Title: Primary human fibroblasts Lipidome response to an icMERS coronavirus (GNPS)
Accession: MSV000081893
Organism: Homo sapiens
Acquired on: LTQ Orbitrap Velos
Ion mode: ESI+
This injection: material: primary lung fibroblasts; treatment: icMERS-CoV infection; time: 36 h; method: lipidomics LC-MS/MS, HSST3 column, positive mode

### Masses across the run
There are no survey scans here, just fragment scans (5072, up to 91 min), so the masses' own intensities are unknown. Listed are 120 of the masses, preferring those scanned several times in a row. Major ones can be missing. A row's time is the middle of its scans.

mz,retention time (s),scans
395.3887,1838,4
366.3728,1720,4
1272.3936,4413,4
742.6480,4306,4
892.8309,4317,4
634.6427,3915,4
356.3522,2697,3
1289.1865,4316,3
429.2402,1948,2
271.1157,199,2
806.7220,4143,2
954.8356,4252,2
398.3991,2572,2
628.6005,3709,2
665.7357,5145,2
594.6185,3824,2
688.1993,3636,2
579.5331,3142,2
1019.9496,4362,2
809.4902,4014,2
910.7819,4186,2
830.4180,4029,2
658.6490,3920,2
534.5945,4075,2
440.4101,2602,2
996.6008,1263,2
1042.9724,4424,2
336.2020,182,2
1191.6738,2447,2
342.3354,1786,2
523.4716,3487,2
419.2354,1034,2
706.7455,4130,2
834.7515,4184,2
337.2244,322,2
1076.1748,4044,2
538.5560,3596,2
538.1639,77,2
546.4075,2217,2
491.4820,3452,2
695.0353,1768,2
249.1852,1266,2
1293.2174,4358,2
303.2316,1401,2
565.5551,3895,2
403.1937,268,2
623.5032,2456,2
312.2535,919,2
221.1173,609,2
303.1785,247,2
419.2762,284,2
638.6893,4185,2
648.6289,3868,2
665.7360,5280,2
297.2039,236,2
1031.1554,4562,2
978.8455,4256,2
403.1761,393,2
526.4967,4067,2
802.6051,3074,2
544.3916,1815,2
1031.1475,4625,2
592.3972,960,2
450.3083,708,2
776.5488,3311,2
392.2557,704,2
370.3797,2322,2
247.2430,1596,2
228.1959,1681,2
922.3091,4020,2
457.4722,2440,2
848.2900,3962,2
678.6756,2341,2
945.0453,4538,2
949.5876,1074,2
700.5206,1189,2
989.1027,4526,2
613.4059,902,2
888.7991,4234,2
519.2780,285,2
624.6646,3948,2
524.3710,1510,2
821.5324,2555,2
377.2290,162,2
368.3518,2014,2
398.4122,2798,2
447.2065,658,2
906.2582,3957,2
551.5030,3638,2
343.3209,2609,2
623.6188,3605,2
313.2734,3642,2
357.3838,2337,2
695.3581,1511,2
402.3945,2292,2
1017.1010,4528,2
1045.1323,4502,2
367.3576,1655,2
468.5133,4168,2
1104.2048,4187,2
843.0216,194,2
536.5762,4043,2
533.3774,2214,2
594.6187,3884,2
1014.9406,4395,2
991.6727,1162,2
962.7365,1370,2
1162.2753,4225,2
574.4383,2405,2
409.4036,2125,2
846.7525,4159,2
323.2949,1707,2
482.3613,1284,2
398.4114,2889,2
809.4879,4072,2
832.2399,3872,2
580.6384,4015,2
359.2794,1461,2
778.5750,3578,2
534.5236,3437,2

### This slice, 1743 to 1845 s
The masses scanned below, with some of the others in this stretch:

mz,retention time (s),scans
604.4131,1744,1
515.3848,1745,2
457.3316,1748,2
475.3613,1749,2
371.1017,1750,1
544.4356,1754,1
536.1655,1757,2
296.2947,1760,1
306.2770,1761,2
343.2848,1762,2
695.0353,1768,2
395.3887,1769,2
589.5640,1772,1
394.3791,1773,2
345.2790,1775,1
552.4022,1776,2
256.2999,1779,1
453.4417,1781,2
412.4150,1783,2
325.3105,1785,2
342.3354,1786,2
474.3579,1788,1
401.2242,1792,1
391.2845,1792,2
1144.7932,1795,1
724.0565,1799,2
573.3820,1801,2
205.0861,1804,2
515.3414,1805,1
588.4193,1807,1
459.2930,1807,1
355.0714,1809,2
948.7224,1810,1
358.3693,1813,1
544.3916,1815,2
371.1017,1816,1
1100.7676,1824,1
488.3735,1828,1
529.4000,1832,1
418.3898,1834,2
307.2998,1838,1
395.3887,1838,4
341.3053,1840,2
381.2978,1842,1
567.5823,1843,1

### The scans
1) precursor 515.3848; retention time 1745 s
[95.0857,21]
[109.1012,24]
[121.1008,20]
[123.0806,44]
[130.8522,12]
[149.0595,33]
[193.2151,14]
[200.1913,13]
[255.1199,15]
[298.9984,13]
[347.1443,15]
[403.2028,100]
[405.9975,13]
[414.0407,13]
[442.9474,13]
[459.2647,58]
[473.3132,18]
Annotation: Low-mass fragments fit 121.1008 C9H13+, 109.1012 C8H13+, 95.0857 C7H11+.

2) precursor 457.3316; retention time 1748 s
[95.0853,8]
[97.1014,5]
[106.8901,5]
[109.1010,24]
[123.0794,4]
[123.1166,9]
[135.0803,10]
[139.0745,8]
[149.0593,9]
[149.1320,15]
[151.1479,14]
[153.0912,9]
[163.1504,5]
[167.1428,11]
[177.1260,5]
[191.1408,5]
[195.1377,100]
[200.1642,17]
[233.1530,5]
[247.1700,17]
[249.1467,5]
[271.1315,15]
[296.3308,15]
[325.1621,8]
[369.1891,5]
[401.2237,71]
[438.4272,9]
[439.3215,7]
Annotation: Ion formula probably C29H45O4+. A better scan would help confirm this.
Peaks:
m/z 95.0853 C7H11+
m/z 97.1014 C7H13+
m/z 109.1010 C8H13+
m/z 123.0794 C8H11O+
m/z 123.1166 C9H15+
m/z 135.0803 C9H11O+
m/z 139.0745 C8H11O2+
m/z 149.0593 C9H9O2+
m/z 149.1320 C11H17+
m/z 151.1479 C11H19+
m/z 153.0912 C9H13O2+
m/z 167.1428 C11H19O+
m/z 195.1377 C12H19O2+
m/z 233.1530 C15H21O2+
m/z 247.1700 C16H23O2+
m/z 271.1315 C17H19O3+
m/z 439.3215 C29H43O3+ (H2O lost)

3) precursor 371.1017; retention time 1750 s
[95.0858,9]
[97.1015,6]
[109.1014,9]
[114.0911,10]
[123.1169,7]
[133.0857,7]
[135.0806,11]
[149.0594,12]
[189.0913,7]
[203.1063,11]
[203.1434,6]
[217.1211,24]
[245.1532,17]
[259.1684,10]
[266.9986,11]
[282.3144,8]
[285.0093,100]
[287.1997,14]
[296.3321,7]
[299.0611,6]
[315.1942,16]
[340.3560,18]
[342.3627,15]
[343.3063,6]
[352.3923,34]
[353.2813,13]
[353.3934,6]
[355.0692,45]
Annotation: Low-mass fragments fit 123.1169 C9H15+, 109.1014 C8H13+, 97.1015 C7H13+, 95.0858 C7H11+.

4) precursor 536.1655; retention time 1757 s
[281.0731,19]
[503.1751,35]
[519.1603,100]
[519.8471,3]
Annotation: Reads as siloxane background ion. A better scan would help confirm this.

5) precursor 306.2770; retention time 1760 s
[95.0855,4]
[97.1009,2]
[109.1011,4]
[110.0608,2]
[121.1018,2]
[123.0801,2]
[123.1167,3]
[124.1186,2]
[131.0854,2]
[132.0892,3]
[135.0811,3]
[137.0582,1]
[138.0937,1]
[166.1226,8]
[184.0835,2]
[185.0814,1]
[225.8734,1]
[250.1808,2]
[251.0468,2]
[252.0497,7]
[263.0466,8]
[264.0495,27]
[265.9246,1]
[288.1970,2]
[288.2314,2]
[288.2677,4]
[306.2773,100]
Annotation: Ion formula probably C18H37NNaO+. This ion alone may not settle the call.

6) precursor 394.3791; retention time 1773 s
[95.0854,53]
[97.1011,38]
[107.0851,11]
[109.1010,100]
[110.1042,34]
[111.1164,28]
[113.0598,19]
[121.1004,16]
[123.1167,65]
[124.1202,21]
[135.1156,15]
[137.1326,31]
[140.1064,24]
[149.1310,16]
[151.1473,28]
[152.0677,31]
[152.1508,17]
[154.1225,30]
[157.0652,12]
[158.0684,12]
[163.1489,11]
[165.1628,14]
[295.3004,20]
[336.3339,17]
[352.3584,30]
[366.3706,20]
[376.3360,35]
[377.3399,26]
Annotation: Candidate ion formulas, none certain: C24H48N3O+ 0.21. Low-mass fragments fit 163.1489 C12H19+, 151.1473 C11H19+, 137.1326 C10H17+, 123.1167 C9H15+, 121.1004 C9H13+, 111.1164 C8H15+, 109.1010 C8H13+, 107.0851 C8H11+, 97.1011 C7H13+, 95.0854 C7H11+.

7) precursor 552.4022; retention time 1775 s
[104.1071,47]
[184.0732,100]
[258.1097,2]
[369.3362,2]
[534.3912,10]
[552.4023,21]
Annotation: Level 3: LPC 20:0 | C28H58NO7P | [M+H]+.
Peaks:
m/z 104.1071 C5H14NO+
m/z 184.0732 C5H15NO4P+
m/z 534.3912 C28H57NO6P+ (H2O lost)
m/z 552.4023 C28H59NO7P+ precursor

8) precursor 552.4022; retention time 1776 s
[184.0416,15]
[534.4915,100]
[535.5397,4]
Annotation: Ion formula probably C28H59NO7P+. Some main peaks are unassigned, so the spectrum may be mixed.

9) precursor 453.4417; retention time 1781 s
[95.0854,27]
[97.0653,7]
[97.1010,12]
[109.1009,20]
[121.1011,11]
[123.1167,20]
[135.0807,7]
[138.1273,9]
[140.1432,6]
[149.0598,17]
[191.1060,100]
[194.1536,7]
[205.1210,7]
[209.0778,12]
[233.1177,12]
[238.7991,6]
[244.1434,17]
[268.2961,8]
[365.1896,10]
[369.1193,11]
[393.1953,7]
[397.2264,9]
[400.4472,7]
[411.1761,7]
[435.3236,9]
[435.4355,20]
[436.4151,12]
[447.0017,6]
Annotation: Ion formula probably C28H57N2O2+. A better scan would help confirm this.

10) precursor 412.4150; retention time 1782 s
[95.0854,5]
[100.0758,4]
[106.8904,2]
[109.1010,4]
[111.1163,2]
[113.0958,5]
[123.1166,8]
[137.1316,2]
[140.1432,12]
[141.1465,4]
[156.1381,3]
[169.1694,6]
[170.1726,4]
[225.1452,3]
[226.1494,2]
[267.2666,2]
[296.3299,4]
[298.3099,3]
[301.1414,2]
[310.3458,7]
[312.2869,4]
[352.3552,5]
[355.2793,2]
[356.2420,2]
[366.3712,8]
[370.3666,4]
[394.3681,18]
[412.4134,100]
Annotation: Ion formula C26H54NO2+; adduct and structure open. A better scan would help confirm this.
Peaks:
m/z 95.0854 C7H11+
m/z 109.1010 C8H13+
m/z 111.1163 C8H15+
m/z 113.0958 C7H13O+
m/z 123.1166 C9H15+
m/z 137.1316 C10H17+
m/z 156.1381 C9H18NO+
m/z 267.2666 C18H35O+
m/z 296.3299 C20H42N+
m/z 298.3099 C19H40NO+
m/z 310.3458 C21H44N+
m/z 352.3552 C23H46NO+ (C3H8O lost)
m/z 366.3712 C24H48NO+ (C2H6O lost)
m/z 370.3666 C23H48NO2+ (C3H6 lost)
m/z 412.4134 C26H54NO2+ precursor

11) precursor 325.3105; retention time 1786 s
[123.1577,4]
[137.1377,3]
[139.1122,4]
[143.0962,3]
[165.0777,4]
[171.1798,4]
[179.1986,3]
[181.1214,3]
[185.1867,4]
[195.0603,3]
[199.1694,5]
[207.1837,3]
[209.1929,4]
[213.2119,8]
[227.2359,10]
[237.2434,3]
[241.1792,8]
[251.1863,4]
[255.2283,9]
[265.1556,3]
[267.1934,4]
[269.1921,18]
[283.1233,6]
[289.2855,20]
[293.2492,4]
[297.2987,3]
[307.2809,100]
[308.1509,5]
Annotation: Ion formula probably C21H41O2+. A better scan would help confirm this. Some main peaks are unassigned, so the spectrum may be mixed.

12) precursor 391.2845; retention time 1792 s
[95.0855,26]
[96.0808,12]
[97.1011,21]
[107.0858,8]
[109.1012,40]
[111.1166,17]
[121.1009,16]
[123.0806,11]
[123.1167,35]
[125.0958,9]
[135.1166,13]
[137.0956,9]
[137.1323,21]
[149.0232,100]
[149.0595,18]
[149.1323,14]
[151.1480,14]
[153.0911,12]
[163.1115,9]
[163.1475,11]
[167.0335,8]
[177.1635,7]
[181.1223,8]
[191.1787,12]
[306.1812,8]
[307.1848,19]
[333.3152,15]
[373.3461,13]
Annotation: C24H39O4+; most likely C24H38O4 as [M+H]+. No structure assigned.
Peaks:
m/z 95.0855 C7H11+
m/z 97.1011 C7H13+
m/z 107.0858 C8H11+
m/z 109.1012 C8H13+
m/z 111.1166 C8H15+
m/z 121.1009 C9H13+
m/z 123.0806 C8H11O+
m/z 123.1167 C9H15+
m/z 125.0958 C8H13O+
m/z 135.1166 C10H15+
m/z 137.0956 C9H13O+
m/z 137.1323 C10H17+
m/z 149.0232 C8H5O3+
m/z 149.0595 C9H9O2+
m/z 149.1323 C11H17+
m/z 151.1480 C11H19+
m/z 153.0911 C9H13O2+
m/z 163.1115 C11H15O+
m/z 163.1475 C12H19+
m/z 167.0335 C8H7O4+
m/z 177.1635 C13H21+
m/z 181.1223 C11H17O2+
m/z 191.1787 C14H23+

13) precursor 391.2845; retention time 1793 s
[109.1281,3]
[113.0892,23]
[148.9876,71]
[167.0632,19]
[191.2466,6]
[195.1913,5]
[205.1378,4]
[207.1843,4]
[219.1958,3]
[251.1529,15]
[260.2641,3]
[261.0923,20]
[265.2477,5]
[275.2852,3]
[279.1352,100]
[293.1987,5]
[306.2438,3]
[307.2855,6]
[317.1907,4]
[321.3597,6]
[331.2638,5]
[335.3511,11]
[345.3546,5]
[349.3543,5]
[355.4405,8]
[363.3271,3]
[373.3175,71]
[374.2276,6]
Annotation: Ion formula C24H39O4+; adduct and structure open. A better scan would help confirm this. Some main peaks are unassigned, so the spectrum may be mixed.

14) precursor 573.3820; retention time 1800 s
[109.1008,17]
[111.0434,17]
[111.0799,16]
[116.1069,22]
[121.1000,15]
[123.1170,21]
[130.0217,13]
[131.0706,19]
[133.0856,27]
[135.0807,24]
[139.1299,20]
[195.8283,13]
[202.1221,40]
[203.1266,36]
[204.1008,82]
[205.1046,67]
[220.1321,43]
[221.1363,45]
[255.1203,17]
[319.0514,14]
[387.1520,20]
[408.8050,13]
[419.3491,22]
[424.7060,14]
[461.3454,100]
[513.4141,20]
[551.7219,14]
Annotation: Low-mass fragments fit 135.0807 C9H11O+, 131.0706 C6H11O3+, 123.1170 C9H15+, 109.1008 C8H13+.

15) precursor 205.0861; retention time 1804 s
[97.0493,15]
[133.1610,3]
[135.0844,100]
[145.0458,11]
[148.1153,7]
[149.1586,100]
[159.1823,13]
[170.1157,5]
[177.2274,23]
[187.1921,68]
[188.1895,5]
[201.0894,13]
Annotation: Ion formula C12H13O3+; adduct and structure open. A better scan would help confirm this. Some main peaks are unassigned, so the spectrum may be mixed.

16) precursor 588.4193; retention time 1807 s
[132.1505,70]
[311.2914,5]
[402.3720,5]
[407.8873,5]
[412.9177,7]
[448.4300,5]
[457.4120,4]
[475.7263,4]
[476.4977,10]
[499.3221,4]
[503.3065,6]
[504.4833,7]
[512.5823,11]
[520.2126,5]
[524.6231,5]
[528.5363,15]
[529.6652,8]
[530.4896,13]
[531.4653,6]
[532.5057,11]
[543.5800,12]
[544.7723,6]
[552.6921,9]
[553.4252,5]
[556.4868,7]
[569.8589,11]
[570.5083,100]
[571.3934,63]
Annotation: Mass differences fit NH3 to 571.3934. Low-mass fragments fit 132.1505 C6H18N3+.

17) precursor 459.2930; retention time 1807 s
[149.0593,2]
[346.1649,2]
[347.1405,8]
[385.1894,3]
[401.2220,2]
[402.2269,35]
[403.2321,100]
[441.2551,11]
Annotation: Candidate ion formulas, none certain: C24H43O8+ 0.17. Mass differences fit C4H8 to 403.2321.

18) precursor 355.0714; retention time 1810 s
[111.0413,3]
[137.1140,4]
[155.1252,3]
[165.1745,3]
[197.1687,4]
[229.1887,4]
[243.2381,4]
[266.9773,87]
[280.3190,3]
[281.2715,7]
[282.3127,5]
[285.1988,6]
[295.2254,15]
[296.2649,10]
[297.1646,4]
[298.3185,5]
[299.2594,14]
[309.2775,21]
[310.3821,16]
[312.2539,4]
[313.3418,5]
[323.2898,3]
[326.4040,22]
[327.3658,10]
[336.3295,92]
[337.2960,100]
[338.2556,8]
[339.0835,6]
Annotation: Reads as siloxane background ion. A better scan would help confirm this.

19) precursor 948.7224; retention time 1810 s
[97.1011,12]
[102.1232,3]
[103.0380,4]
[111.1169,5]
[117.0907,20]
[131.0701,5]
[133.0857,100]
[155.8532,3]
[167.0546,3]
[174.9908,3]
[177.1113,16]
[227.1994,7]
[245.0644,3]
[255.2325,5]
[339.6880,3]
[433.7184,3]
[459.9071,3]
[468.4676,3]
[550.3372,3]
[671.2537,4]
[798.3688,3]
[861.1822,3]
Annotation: C48H102NO16+; most likely C48H98O16 as [M+NH4]+. No structure assigned. Class: Organooxygen compounds.
Peaks:
m/z 97.1011 C7H13+
m/z 111.1169 C8H15+
m/z 117.0907 C6H13O2+
m/z 131.0701 C6H11O3+
m/z 133.0857 C6H13O3+
m/z 177.1113 C8H17O4+
m/z 227.1994 C14H27O2+
m/z 255.2325 C16H31O2+
Candidates for C48H98O16 [M+NH4]+, with the chance of each:
0.60 CCCCCCCCCCCCCCCCCCOCCOCCOCCOCCOCCOCCOCCOCCOCCOCCOCCOCCOCCOCCOCCO
0.40 other

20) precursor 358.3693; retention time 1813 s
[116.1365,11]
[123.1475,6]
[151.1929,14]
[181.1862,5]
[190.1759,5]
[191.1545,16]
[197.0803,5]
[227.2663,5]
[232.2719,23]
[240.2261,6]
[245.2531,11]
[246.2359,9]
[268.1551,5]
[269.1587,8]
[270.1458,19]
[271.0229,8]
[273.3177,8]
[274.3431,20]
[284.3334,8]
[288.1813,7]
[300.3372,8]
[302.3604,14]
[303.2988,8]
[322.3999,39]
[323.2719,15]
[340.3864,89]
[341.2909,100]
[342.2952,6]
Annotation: Ion formula probably C22H48NO2+. A better scan would help confirm this.

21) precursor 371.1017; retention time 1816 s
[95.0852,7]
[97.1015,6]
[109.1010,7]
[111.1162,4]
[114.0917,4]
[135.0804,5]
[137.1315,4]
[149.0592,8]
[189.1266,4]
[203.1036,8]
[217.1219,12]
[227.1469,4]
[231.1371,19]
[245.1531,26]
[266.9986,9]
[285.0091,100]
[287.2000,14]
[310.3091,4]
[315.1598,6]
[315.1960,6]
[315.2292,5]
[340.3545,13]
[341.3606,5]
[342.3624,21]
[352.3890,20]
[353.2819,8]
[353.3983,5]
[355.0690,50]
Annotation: Low-mass fragments fit 109.1010 C8H13+, 97.1015 C7H13+, 95.0852 C7H11+.

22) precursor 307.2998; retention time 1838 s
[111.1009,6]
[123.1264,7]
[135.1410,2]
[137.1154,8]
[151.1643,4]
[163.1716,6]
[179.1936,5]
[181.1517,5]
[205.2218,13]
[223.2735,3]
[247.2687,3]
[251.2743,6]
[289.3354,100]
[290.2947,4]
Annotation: Ion formula probably C21H39O+. This ion alone may not settle the call. Some main peaks are unassigned, so the spectrum may be mixed.

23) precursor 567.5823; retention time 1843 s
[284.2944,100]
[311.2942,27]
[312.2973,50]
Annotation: Ion formula C36H75N2O2+; adduct and structure open.
Peaks:
m/z 284.2944 C18H38NO+
m/z 311.2942 C20H39O2+

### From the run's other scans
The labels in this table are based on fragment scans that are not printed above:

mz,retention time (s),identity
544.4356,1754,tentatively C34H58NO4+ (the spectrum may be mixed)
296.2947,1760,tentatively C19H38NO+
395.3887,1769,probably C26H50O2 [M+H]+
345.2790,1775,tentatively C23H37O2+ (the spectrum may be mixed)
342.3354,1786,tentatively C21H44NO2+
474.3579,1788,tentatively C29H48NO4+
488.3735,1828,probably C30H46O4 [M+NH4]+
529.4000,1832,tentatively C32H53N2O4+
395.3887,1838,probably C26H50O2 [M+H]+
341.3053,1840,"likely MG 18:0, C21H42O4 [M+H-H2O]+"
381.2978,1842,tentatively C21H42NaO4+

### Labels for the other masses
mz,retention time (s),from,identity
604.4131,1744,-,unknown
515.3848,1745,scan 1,unknown
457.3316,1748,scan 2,tentatively C29H45O4+
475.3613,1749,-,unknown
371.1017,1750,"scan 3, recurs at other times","unknown (perhaps background, or a peak's tail)"
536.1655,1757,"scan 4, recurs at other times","probably a siloxane background ion (perhaps background, or a peak's tail)"
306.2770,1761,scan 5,tentatively C18H37NNaO+
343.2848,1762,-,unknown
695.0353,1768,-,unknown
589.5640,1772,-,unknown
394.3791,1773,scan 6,unknown
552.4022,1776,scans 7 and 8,"LPC 20:0, C28H58NO7P [M+H]+"
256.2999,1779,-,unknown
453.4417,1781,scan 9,tentatively C28H57N2O2+
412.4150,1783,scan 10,probably C26H54NO2+
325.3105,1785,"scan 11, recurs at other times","tentatively C21H41O2+ (the spectrum may be mixed) (perhaps background, or a peak's tail)"
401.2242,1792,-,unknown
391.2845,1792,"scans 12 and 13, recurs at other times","probably C24H38O4 [M+H]+ (perhaps background, or a peak's tail)"
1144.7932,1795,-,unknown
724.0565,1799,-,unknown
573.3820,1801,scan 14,unknown
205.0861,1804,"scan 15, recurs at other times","probably C12H13O3+ (the spectrum may be mixed) (perhaps background, or a peak's tail)"
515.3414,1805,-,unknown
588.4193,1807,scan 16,unknown
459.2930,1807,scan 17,unknown
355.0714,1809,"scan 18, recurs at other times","probably a siloxane background ion (perhaps background, or a peak's tail)"
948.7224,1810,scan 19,probably C48H98O16 [M+NH4]+
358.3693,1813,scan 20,tentatively C22H48NO2+
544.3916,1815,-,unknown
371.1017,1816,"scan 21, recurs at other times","unknown (perhaps background, or a peak's tail)"
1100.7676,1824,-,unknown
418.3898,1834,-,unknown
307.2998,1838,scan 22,tentatively C21H39O+ (the spectrum may be mixed)
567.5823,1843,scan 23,C36H75N2O2+